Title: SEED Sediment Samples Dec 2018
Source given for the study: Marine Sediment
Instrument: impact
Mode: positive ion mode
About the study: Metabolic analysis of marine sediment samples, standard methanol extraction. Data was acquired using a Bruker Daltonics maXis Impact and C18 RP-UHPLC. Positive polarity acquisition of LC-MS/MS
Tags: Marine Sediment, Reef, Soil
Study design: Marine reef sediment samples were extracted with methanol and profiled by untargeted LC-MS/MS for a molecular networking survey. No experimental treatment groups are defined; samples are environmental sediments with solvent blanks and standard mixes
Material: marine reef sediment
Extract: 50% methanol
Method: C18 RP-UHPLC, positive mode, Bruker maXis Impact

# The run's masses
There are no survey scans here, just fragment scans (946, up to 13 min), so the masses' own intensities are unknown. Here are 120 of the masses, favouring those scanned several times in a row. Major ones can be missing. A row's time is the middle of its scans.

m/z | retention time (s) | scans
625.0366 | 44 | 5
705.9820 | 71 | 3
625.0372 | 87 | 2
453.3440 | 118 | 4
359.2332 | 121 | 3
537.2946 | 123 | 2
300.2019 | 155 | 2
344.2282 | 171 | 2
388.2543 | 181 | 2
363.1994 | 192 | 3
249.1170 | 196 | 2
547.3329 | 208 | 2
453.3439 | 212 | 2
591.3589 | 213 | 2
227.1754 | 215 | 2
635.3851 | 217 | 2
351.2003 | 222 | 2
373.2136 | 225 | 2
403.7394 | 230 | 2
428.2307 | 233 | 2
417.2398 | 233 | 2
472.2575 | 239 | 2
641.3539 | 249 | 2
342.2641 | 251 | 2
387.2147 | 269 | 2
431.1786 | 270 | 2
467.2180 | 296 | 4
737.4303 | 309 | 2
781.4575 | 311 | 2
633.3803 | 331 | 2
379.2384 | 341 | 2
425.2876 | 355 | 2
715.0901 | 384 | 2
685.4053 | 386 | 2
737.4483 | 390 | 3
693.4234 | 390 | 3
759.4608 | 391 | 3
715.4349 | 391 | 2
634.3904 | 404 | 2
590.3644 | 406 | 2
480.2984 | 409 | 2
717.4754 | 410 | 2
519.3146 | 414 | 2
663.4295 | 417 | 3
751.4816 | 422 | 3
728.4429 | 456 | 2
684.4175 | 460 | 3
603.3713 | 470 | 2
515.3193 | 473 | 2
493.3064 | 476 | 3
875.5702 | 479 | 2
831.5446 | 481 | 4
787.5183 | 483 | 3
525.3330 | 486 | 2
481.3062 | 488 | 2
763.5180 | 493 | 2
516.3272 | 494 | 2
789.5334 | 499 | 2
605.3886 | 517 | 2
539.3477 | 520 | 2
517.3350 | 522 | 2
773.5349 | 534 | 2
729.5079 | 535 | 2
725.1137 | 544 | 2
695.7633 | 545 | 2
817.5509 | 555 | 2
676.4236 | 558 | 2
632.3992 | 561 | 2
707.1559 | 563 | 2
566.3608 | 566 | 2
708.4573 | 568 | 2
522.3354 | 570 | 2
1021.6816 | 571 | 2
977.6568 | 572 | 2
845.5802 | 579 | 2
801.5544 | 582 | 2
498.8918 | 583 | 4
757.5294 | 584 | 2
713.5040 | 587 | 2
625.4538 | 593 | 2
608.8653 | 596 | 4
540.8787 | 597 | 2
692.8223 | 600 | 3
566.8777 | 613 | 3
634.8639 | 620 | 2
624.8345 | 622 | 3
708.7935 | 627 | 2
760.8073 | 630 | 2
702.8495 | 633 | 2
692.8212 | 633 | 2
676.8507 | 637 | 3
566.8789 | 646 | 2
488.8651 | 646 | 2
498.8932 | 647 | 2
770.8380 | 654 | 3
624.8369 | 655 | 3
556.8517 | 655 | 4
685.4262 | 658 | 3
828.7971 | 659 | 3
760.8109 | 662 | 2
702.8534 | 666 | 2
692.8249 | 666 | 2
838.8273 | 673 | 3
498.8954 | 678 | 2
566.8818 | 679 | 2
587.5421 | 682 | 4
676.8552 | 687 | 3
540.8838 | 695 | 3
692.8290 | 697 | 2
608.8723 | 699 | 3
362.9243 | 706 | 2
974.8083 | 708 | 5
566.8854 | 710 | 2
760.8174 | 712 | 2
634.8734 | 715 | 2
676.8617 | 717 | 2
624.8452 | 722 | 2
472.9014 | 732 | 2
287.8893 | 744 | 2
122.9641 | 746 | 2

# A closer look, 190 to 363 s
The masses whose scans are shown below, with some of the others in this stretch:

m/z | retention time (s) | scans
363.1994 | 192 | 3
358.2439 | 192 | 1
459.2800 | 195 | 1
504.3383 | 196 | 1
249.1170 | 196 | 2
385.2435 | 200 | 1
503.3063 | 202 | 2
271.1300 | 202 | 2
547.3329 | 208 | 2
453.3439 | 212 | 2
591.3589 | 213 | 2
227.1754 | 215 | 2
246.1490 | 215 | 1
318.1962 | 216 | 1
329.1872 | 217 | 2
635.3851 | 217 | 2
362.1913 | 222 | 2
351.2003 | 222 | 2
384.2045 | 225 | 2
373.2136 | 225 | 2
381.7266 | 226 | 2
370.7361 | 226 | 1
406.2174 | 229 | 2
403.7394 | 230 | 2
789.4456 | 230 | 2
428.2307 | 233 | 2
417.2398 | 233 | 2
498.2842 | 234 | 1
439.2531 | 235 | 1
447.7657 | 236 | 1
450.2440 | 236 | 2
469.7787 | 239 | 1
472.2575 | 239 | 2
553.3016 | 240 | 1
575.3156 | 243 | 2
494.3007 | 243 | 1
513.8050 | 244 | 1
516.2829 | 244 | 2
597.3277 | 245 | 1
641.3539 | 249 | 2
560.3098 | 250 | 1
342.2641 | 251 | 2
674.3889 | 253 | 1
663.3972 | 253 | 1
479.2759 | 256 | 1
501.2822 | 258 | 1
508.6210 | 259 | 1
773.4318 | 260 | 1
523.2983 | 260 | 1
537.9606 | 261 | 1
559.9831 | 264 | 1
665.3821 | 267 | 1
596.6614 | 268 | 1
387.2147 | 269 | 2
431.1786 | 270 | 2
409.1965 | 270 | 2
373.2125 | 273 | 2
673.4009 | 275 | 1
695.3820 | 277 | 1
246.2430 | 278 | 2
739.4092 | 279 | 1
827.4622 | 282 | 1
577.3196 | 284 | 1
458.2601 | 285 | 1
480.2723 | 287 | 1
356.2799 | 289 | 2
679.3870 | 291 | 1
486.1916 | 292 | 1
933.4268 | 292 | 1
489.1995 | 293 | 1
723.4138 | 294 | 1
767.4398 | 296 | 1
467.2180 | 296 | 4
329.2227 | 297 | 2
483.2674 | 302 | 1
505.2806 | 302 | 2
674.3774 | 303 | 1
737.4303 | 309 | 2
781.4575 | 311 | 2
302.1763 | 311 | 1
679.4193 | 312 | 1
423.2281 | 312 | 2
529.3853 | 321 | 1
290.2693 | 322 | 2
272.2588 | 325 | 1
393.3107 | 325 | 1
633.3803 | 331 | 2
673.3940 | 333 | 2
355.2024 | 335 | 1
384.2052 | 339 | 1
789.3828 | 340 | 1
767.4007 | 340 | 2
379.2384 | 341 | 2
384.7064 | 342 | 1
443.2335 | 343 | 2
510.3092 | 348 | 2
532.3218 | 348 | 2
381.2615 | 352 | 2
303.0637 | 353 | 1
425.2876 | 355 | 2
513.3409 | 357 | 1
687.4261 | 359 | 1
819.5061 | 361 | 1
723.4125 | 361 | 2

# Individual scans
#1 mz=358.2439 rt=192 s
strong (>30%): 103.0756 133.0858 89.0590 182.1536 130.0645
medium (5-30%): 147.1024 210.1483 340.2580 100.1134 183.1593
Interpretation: Ion formula C15H36NO8+; adduct and structure open. (p = 1.00). Likely class: Organooxygen compounds.
Peaks: 210.1483 = C12H20NO2+; 182.1536 = C11H20NO+; 133.0858 = C6H13O3+; 103.0756 = C5H11O2+; 89.0590 = C4H9O2+

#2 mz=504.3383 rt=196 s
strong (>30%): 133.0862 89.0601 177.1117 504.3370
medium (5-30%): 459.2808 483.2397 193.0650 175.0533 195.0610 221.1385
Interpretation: C22H50NO11+; most likely C22H46O11 as [M+NH4]+. No structure assigned. (p = 0.93).
Structure candidates for C22H46O11 [M+NH4]+, most likely first: CCOCCOCCOCCOCCOCCOCCOCCOCCOCCOCCO (0.43); not listed (0.57)
Peaks: 504.3370 = C22H50NO11+ precursor; 459.2808 = C20H43O11+ (loss of C2H7N); 221.1385 = C10H21O5+; 193.0650 = C14H9O+; 177.1117 = C8H17O4+; 133.0862 = C6H13O3+; 89.0601 = C4H9O2+

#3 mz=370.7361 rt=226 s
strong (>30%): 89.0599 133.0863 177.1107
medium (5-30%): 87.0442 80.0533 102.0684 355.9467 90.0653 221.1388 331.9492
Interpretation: By mass alone: 133.0863 C6H13O3+, 89.0599 C4H9O2+, 87.0442 C4H7O2+. Commonly read as 133.0863 (polyethylene glycol unit), 89.0599 (polyethylene glycol unit), though other structures fit.

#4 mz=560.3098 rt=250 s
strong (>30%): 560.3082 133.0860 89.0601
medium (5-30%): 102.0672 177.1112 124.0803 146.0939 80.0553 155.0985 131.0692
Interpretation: By mass alone: 133.0860 C6H13O3+, 89.0601 C4H9O2+. Commonly read as 133.0860 (polyethylene glycol unit), 89.0601 (polyethylene glycol unit), though other structures fit.

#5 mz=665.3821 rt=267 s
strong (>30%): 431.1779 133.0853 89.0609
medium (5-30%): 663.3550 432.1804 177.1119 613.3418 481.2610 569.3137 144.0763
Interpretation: By mass alone: 144.0763 C5H10N3O2+, 133.0853 C6H13O3+. Commonly read as 133.0853 (polyethylene glycol unit), though other structures fit.

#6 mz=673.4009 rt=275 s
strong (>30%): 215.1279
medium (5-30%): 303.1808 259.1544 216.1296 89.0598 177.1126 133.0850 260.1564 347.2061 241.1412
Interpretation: C31H61O15+; most likely C31H60O15 as [M+H]+. No structure assigned. (p = 0.94).
Structure candidates for C31H60O15 [M+H]+, most likely first: O=C(O)CCCCCCCC(=O)OCCOCCOCCOCCOCCOCCOCCOCCOCCOCCOCCO (in silico) (0.18); not listed (0.82)
Peaks: 347.2061 = C17H31O7+; 303.1808 = C15H27O6+; 259.1544 = C13H23O5+; 215.1279 = C11H19O4+; 177.1126 = C8H17O4+; 133.0850 = C6H13O3+; 89.0598 = C4H9O2+

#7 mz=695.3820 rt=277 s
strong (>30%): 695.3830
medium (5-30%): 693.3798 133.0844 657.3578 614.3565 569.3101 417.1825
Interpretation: Comes out with scan 6, and the two masses fit one molecule, C31H60O15, as [M+H]+ there and [M+Na]+ here. That would make the ion C31H60NaO15+.

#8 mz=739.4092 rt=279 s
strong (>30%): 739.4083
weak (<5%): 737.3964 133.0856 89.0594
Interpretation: C33H64NaO16+; most likely C33H64O16 as [M+Na]+. No structure assigned. This ion alone may not settle the call. (p = 0.89).
Peaks: 739.4083 = C33H64NaO16+ precursor; 133.0856 = C6H13O3+; 89.0594 = C4H9O2+

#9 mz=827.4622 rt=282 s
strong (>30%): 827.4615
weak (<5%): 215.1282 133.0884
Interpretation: C37H72NaO18+; most likely C37H72O18 as [M+Na]+. No structure assigned. This ion alone may not settle the call. (p = 0.82).
Peaks: 827.4615 = C37H72NaO18+ precursor; 215.1282 = C11H19O4+

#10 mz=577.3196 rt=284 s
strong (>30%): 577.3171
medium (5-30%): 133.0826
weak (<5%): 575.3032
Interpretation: Ion formula C26H50NaO12+; adduct and structure open. This ion alone may not settle the call.

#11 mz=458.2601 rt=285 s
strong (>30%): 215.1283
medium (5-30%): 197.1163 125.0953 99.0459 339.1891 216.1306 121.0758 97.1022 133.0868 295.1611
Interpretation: By mass alone: 121.0758 C7H9N2+.

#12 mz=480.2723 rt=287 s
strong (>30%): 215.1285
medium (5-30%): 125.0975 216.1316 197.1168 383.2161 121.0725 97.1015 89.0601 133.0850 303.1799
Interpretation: By mass alone: 97.1015 C7H13+, 89.0601 C4H9O2+.

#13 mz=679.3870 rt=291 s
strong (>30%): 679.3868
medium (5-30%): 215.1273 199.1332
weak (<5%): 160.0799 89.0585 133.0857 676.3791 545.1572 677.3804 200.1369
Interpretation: By mass alone: 133.0857 C6H13O3+. Commonly read as 133.0857 (polyethylene glycol unit), though other structures fit.

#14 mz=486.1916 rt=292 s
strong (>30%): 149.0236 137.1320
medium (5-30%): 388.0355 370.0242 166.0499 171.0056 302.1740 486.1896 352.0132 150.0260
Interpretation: By mass alone: 137.1320 C10H17+.

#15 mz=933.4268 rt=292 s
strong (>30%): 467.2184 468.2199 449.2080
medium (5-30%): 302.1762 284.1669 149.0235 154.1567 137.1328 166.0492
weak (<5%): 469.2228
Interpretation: Ion formula C52H61N4O12+; adduct and structure open. (p = 0.94).
Peaks: 467.2184 = C26H31N2O6+; 302.1762 = C21H22N2+•; 166.0492 = C8H8NO3+; 149.0235 = C8H5O3+; 137.1328 = C10H17+

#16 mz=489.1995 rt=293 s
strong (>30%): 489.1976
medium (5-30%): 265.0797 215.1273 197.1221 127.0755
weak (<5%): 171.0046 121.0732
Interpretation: Ion formula probably C26H30N2NaO6+. A better scan would help confirm this. (p = 0.79).
Peaks: 489.1976 = C26H30N2NaO6+ precursor; 265.0797 = C10H14N2NaO5+; 215.1273 = C11H19O4+; 127.0755 = C7H11O2+; 121.0732 = C5H10N2Na+

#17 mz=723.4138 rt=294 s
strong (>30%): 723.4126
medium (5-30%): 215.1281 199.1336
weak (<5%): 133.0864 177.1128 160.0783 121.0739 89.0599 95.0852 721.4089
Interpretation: Ion formula probably C35H63O15+. A better scan would help confirm this. (p = 0.68).
Peaks: 215.1281 = C11H19O4+; 199.1336 = C11H19O3+; 177.1128 = C8H17O4+; 133.0864 = C6H13O3+; 95.0852 = C7H11+; 89.0599 = C4H9O2+

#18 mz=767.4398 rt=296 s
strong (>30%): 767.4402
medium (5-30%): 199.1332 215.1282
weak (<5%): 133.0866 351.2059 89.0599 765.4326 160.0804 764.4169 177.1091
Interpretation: By mass alone: 89.0599 C4H9O2+. Commonly read as 89.0599 (polyethylene glycol unit), though other structures fit.

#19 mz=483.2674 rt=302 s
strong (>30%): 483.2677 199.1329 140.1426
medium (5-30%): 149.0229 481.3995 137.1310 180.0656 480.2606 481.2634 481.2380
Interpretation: By mass alone: 140.1426 C9H18N+. Tentative formulas, best first: C28H39N2O3S+, score 0.09.

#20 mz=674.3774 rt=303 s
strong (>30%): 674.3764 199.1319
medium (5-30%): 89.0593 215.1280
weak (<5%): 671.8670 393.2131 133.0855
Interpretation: By mass alone: 133.0855 C6H13O3+, 89.0593 C4H9O2+. Commonly read as 89.0593 (polyethylene glycol unit), though other structures fit. Tentative formulas, best first: C33H56NO13+, score 0.09.

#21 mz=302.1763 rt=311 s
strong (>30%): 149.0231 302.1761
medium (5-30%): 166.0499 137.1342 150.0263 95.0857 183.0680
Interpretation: C18H24NO3+; most likely C18H23NO3 as [M+H]+. No structure assigned. (p = 0.91).
Structure candidates for C18H23NO3 [M+H]+, most likely first: CC1(C)CC2CC(C)(CN2C(=O)c2ccc3c(c2)OCO3)C1 (0.45); CC1(C)CC2CC(C)(CN2C(=O)c2cccc3c2OCO3)C1 (0.11); CC1(C)CC2CC(C)(CN2C(=O)c2ccc(C(=O)O)cc2)C1 (0.05); not listed (0.39)
Peaks: 302.1761 = C18H24NO3+ precursor; 166.0499 = C8H8NO3+; 149.0231 = C8H5O3+; 95.0857 = C7H11+

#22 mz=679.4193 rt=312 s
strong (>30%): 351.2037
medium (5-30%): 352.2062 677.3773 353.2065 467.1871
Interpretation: Ion formula probably C40H56N4NaO4+. (p = 0.56).
Peaks: 351.2037 = C20H28N2NaO2+

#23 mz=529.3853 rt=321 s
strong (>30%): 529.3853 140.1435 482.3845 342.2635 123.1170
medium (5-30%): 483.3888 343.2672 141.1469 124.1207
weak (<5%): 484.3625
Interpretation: Ion formula probably C28H53N2O7+. (p = 0.58).
Peaks: 529.3853 = C28H53N2O7+ precursor; 484.3625 = C27H50NO6+ (loss of CH3NO); 342.2635 = C19H36NO4+; 140.1435 = C9H18N+; 123.1170 = C9H15+

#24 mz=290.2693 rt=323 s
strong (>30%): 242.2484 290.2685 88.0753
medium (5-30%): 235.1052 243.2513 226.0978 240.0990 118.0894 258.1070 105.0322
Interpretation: Ion formula probably C16H36NO3+. (p = 0.50).
Structure candidates for C16H36NO3 [M]+, most likely first: dodecyl-hydroxy-bis(2-hydroxyethyl)azanium, CCCCCCCCCCCC[N+](O)(CCO)CCO (0.43); not listed (0.57)
Peaks: 290.2685 = C16H36NO3+ precursor; 242.2484 = C15H32NO+ (loss of CH4O2); 88.0753 = C4H10NO+

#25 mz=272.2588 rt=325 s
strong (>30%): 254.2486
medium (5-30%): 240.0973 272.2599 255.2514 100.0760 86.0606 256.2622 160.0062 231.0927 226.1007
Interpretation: Ion formula C16H34NO2+; adduct and structure open.

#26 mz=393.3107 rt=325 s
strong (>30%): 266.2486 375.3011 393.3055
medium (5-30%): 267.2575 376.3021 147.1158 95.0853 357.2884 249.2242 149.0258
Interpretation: Ion formula C23H41N2O3+; adduct and structure open.

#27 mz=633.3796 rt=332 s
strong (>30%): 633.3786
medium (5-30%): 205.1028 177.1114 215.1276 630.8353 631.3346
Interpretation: Ion formula probably C40H49N4O3+. A better scan would help confirm this.

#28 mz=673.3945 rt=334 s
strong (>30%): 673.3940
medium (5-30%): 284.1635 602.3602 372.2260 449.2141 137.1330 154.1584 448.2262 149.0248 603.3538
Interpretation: Ion formula probably C39H53N4O6+. (p = 0.64).
Peaks: 603.3538 = C35H47N4O5+ (loss of C4H6O); 372.2260 = C18H32N2O6+•; 284.1635 = C18H22NO2+; 154.1584 = C10H20N+; 137.1330 = C10H17+

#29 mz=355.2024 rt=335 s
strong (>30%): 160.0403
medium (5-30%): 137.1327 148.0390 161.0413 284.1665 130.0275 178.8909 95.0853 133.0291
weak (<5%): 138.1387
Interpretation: Ion formula probably C21H27N2O3+. A better scan would help confirm this.

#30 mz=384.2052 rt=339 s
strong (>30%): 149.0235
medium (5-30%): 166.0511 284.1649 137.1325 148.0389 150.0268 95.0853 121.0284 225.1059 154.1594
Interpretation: By mass alone: 154.1594 C10H20N+, 137.1325 C10H17+, 95.0853 C7H11+.

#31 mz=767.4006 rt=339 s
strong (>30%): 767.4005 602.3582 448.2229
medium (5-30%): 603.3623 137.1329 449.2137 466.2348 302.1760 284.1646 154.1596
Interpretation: C44H55N4O8+; most likely C44H54N4O8 as [M+H]+. No structure assigned. (p = 0.81).
Peaks: 767.4005 = C44H55N4O8+ precursor; 602.3582 = C36H48N3O5+; 449.2137 = C22H31N3O7+•; 448.2229 = C26H30N3O4+; 284.1646 = C18H22NO2+; 154.1596 = C10H20N+; 137.1329 = C10H17+

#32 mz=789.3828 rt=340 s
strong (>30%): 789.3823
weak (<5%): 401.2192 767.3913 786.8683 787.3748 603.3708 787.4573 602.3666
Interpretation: Comes out with scan 31, and together they fit one molecule, C44H54N4O8, as [M+H]+ there and [M+Na]+ here. That would make the ion C44H54N4NaO8+.

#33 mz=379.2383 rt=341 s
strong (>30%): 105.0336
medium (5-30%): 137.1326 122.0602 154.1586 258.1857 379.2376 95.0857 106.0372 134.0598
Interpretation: [M+H]+ of C24H30N2O2; best candidate, uncertain: N-[(5-benzamido-1,3,3-trimethylcyclohexyl)methyl]benzamide, CC1(C)CC(NC(=O)c2ccccc2)CC(C)(CNC(=O)c2ccccc2)C1. (p = 0.65). Likely class: Benzene and substituted derivatives.
Structure candidates for C24H30N2O2 [M+H]+, most likely first: N-[(5-benzamido-1,3,3-trimethylcyclohexyl)methyl]benzamide, CC1(C)CC(NC(=O)c2ccccc2)CC(C)(CNC(=O)c2ccccc2)C1 (0.65); N-[4-(2-benzamidopropan-2-yl)-1-methylcyclohexyl]benzamide, CC1(NC(=O)c2ccccc2)CCC(C(C)(C)NC(=O)c2ccccc2)CC1 (0.04); not listed (0.31)
Peaks: 379.2376 = C24H31N2O2+ precursor; 258.1857 = C17H24NO+; 154.1586 = C10H20N+; 137.1326 = C10H17+; 134.0598 = C8H8NO+; 122.0602 = C7H8NO+; 105.0336 = C7H5O+; 95.0857 = C7H11+

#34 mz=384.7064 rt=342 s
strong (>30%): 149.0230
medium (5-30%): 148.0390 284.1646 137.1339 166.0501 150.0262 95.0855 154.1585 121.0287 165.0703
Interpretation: By mass alone: 154.1585 C10H20N+, 95.0855 C7H11+.

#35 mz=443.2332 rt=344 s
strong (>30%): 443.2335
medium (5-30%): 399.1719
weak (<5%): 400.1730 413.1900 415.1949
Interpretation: Ion formula C28H31N2O3+; adduct and structure open. A better scan would help confirm this.

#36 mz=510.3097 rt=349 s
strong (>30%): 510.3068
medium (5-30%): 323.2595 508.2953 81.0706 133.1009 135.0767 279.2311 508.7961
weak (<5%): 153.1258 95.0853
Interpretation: By mass alone: 133.1009 C10H13+, 95.0853 C7H11+.

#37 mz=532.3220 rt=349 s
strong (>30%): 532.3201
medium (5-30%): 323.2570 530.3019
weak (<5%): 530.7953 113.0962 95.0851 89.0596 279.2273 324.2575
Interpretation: By mass alone: 113.0962 C7H13O+, 95.0851 C7H11+, 89.0596 C4H9O2+.

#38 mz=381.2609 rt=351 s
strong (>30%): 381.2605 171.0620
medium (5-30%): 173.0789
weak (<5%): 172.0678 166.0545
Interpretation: Ion formula probably C20H38NaO5+. (p = 0.67).
Peaks: 381.2605 = C20H38NaO5+ precursor; 173.0789 = C6H14NaO4+; 171.0620 = C6H12NaO4+

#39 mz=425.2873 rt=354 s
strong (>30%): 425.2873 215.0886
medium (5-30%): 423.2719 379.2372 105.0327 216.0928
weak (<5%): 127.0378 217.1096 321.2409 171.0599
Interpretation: C22H42NaO6+; most likely C22H42O6 as [M+Na]+. No structure assigned. (p = 0.72).
Peaks: 425.2873 = C22H42NaO6+ precursor; 321.2409 = C20H33O3+; 215.0886 = C8H16NaO5+; 127.0378 = C6H7O3+; 105.0327 = C7H5O+

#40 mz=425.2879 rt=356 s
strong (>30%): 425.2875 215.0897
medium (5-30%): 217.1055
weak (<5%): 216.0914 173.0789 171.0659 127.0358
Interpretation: C22H42NaO6+; most likely C22H42O6 as [M+Na]+. No structure assigned. (p = 0.76).
Peaks: 425.2875 = C22H42NaO6+ precursor; 215.0897 = C8H16NaO5+; 173.0789 = C6H14NaO4+; 171.0659 = C8H11O4+; 127.0358 = C4H8NaO3+

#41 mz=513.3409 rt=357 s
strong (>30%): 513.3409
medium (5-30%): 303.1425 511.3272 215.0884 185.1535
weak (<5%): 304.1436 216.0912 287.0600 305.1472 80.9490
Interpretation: Ion formula probably C26H50NaO8+.

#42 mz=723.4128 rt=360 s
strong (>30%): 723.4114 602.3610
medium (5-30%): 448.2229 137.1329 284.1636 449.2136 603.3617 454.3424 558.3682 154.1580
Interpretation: C43H55N4O6+; most likely C43H54N4O6 as [M+H]+. No structure assigned. (p = 0.75).
Peaks: 723.4114 = C43H55N4O6+ precursor; 602.3610 = C41H48NO3+; 558.3682 = C35H48N3O3+; 454.3424 = C28H44N3O2+; 448.2229 = C26H30N3O4+; 284.1636 = C18H22NO2+; 154.1580 = C10H20N+; 137.1329 = C10H17+

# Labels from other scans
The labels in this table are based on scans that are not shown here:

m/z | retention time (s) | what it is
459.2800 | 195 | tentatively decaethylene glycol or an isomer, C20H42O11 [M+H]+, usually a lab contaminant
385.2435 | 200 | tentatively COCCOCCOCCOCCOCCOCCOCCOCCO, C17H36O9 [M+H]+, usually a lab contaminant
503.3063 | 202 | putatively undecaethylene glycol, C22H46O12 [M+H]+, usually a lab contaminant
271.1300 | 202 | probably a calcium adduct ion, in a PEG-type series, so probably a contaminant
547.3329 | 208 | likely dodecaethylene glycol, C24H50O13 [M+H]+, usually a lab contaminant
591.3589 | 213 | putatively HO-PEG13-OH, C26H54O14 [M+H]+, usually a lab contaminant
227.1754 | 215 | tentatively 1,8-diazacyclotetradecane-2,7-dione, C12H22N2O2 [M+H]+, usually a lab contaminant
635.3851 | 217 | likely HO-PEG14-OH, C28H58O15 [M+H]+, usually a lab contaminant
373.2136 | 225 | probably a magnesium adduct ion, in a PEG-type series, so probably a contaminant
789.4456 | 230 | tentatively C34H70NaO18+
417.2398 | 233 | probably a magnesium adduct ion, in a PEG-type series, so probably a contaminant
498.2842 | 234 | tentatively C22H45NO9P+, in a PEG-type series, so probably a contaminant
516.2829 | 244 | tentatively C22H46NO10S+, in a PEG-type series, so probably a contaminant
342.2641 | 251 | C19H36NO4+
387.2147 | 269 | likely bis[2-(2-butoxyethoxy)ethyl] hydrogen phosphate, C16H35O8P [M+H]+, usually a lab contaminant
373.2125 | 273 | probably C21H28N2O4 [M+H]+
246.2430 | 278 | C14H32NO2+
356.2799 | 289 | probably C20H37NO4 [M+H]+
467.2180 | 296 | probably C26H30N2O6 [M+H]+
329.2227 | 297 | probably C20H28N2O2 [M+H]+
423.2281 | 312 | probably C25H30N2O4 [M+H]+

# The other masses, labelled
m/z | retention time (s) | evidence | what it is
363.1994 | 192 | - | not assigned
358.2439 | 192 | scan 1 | C15H36NO8+
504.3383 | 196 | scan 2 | probably C22H46O11 [M+NH4]+
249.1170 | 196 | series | probably a PEG-type polymer or detergent, one of a series 44.026 Da apart in neutral mass
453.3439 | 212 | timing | probably [2M+H]+ of the molecule that gives 227.1754 (tentatively 1,8-diazacyclotetradecane-2,7-dione), usually a lab contaminant
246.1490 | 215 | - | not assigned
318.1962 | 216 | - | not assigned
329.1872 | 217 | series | probably a PEG-type polymer or detergent, one of a series 44.026 Da apart in neutral mass
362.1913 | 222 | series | probably a PEG-type polymer or detergent, one of a series 44.026 Da apart in neutral mass
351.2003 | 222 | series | probably a PEG-type polymer or detergent, one of a series 44.026 Da apart in neutral mass
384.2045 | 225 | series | probably a PEG-type polymer or detergent, one of a series 44.026 Da apart in neutral mass
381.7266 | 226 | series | probably a PEG-type polymer or detergent, one of a series 44.026 Da apart in neutral mass
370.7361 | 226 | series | probably a PEG-type polymer or detergent, one of a series 44.026 Da apart in neutral mass
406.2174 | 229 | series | probably a PEG-type polymer or detergent, one of a series 44.026 Da apart in neutral mass
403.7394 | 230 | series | probably a PEG-type polymer or detergent, one of a series 44.026 Da apart in neutral mass
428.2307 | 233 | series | probably a PEG-type polymer or detergent, one of a series 44.026 Da apart in neutral mass
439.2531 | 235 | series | probably a PEG-type polymer or detergent, one of a series 44.026 Da apart in neutral mass
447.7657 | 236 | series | probably a PEG-type polymer or detergent, one of a series 44.026 Da apart in neutral mass
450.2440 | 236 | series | probably a PEG-type polymer or detergent, one of a series 44.026 Da apart in neutral mass
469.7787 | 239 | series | probably a PEG-type polymer or detergent, one of a series 44.026 Da apart in neutral mass
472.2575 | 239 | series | probably a PEG-type polymer or detergent, one of a series 44.026 Da apart in neutral mass
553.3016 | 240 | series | probably a PEG-type polymer or detergent, one of a series 44.026 Da apart in neutral mass
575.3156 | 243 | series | probably a PEG-type polymer or detergent, one of a series 44.026 Da apart in neutral mass
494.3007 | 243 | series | probably a PEG-type polymer or detergent, one of a series 44.026 Da apart in neutral mass
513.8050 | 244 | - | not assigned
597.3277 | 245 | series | probably a PEG-type polymer or detergent, one of a series 44.026 Da apart in neutral mass
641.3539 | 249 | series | probably a PEG-type polymer or detergent, one of a series 44.026 Da apart in neutral mass
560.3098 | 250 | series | probably a PEG-type polymer or detergent, one of a series 44.026 Da apart in neutral mass
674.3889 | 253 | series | probably a PEG-type polymer or detergent, one of a series 44.026 Da apart in neutral mass
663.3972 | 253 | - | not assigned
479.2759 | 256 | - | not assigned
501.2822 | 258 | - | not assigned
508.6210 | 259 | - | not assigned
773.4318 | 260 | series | probably a PEG-type polymer or detergent, one of a series 44.026 Da apart in neutral mass
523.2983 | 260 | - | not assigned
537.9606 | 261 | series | probably a PEG-type polymer or detergent, one of a series 44.026 Da apart in neutral mass
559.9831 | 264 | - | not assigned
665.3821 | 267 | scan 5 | not assigned
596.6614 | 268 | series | probably a PEG-type polymer or detergent, one of a series 44.026 Da apart in neutral mass
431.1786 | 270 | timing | probably [M+2Na-H]+ of the molecule that gives 387.2147 (C16H35O8P), usually a lab contaminant
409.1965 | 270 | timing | probably [M+Na]+ of the molecule that gives 387.2147 (C16H35O8P), usually a lab contaminant
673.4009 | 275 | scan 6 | probably C31H60O15 [M+H]+
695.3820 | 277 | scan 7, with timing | probably [M+Na]+ of the molecule that gives 673.4009 (C31H60O15)
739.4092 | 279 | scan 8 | probably C33H64O16 [M+Na]+
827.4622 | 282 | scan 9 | probably C37H72O18 [M+Na]+
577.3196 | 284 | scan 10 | probably C26H50NaO12+
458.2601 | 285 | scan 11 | not assigned
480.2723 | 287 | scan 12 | not assigned
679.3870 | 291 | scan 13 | not assigned
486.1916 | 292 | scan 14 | not assigned
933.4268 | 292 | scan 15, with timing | probably [2M+H]+ of the molecule that gives 467.2180 (C26H30N2O6)
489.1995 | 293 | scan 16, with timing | probably [M+Na]+ of the molecule that gives 467.2180 (C26H30N2O6)
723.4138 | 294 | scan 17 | tentatively C35H63O15+
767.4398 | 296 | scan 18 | not assigned
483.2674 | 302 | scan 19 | not assigned
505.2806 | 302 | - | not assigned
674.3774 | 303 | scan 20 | not assigned
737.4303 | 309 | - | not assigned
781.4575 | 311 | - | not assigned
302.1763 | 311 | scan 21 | probably C18H23NO3 [M+H]+
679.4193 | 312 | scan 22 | tentatively C40H56N4NaO4+
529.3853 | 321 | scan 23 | tentatively C28H53N2O7+
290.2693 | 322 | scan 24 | tentatively C16H36NO3+
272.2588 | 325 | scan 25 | probably C16H34NO2+
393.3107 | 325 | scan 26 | probably C23H41N2O3+
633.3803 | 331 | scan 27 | tentatively C40H49N4O3+
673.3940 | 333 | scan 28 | tentatively C39H53N4O6+
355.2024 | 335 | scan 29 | tentatively C21H27N2O3+
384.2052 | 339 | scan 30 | not assigned
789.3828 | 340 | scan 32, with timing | probably [M+Na]+ of the molecule that gives 767.4007 (C44H54N4O8)
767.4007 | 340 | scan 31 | probably C44H54N4O8 [M+H]+
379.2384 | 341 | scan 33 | tentatively N-[(5-benzamido-1,3,3-trimethylcyclohexyl)methyl]benzamide, C24H30N2O2 [M+H]+, usually a lab contaminant
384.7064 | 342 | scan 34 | not assigned
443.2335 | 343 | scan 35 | probably C28H31N2O3+
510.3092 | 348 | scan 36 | not assigned
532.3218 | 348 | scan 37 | not assigned
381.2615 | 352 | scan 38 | tentatively C20H38NaO5+
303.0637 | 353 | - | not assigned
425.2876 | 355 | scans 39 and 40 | probably C22H42O6 [M+Na]+
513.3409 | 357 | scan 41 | tentatively C26H50NaO8+
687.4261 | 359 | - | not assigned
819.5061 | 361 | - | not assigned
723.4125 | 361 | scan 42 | probably C43H54N4O6 [M+H]+

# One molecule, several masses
- At 215 s, 2 masses probably come from one molecule, tentatively 1,8-diazacyclotetradecane-2,7-dione (C12H22N2O2), usually a lab contaminant: 227.1754 [M+H]+ and 453.3439 [2M+H]+.
- At 269 s, 3 masses probably come from one molecule, likely bis[2-(2-butoxyethoxy)ethyl] hydrogen phosphate (C16H35O8P), usually a lab contaminant: 387.2147 [M+H]+, 409.1965 [M+Na]+ and 431.1786 [M+2Na-H]+.
- At 275 s, 2 masses probably come from one molecule, C31H60O15: 673.4009 [M+H]+ and 695.3820 [M+Na]+.
- At 296 s, 3 masses probably come from one molecule, C26H30N2O6: 467.2180 [M+H]+, 489.1995 [M+Na]+ and 933.4268 [2M+H]+.
- At 340 s, 2 masses probably come from one molecule, C44H54N4O8: 767.4007 [M+H]+ and 789.3828 [M+Na]+.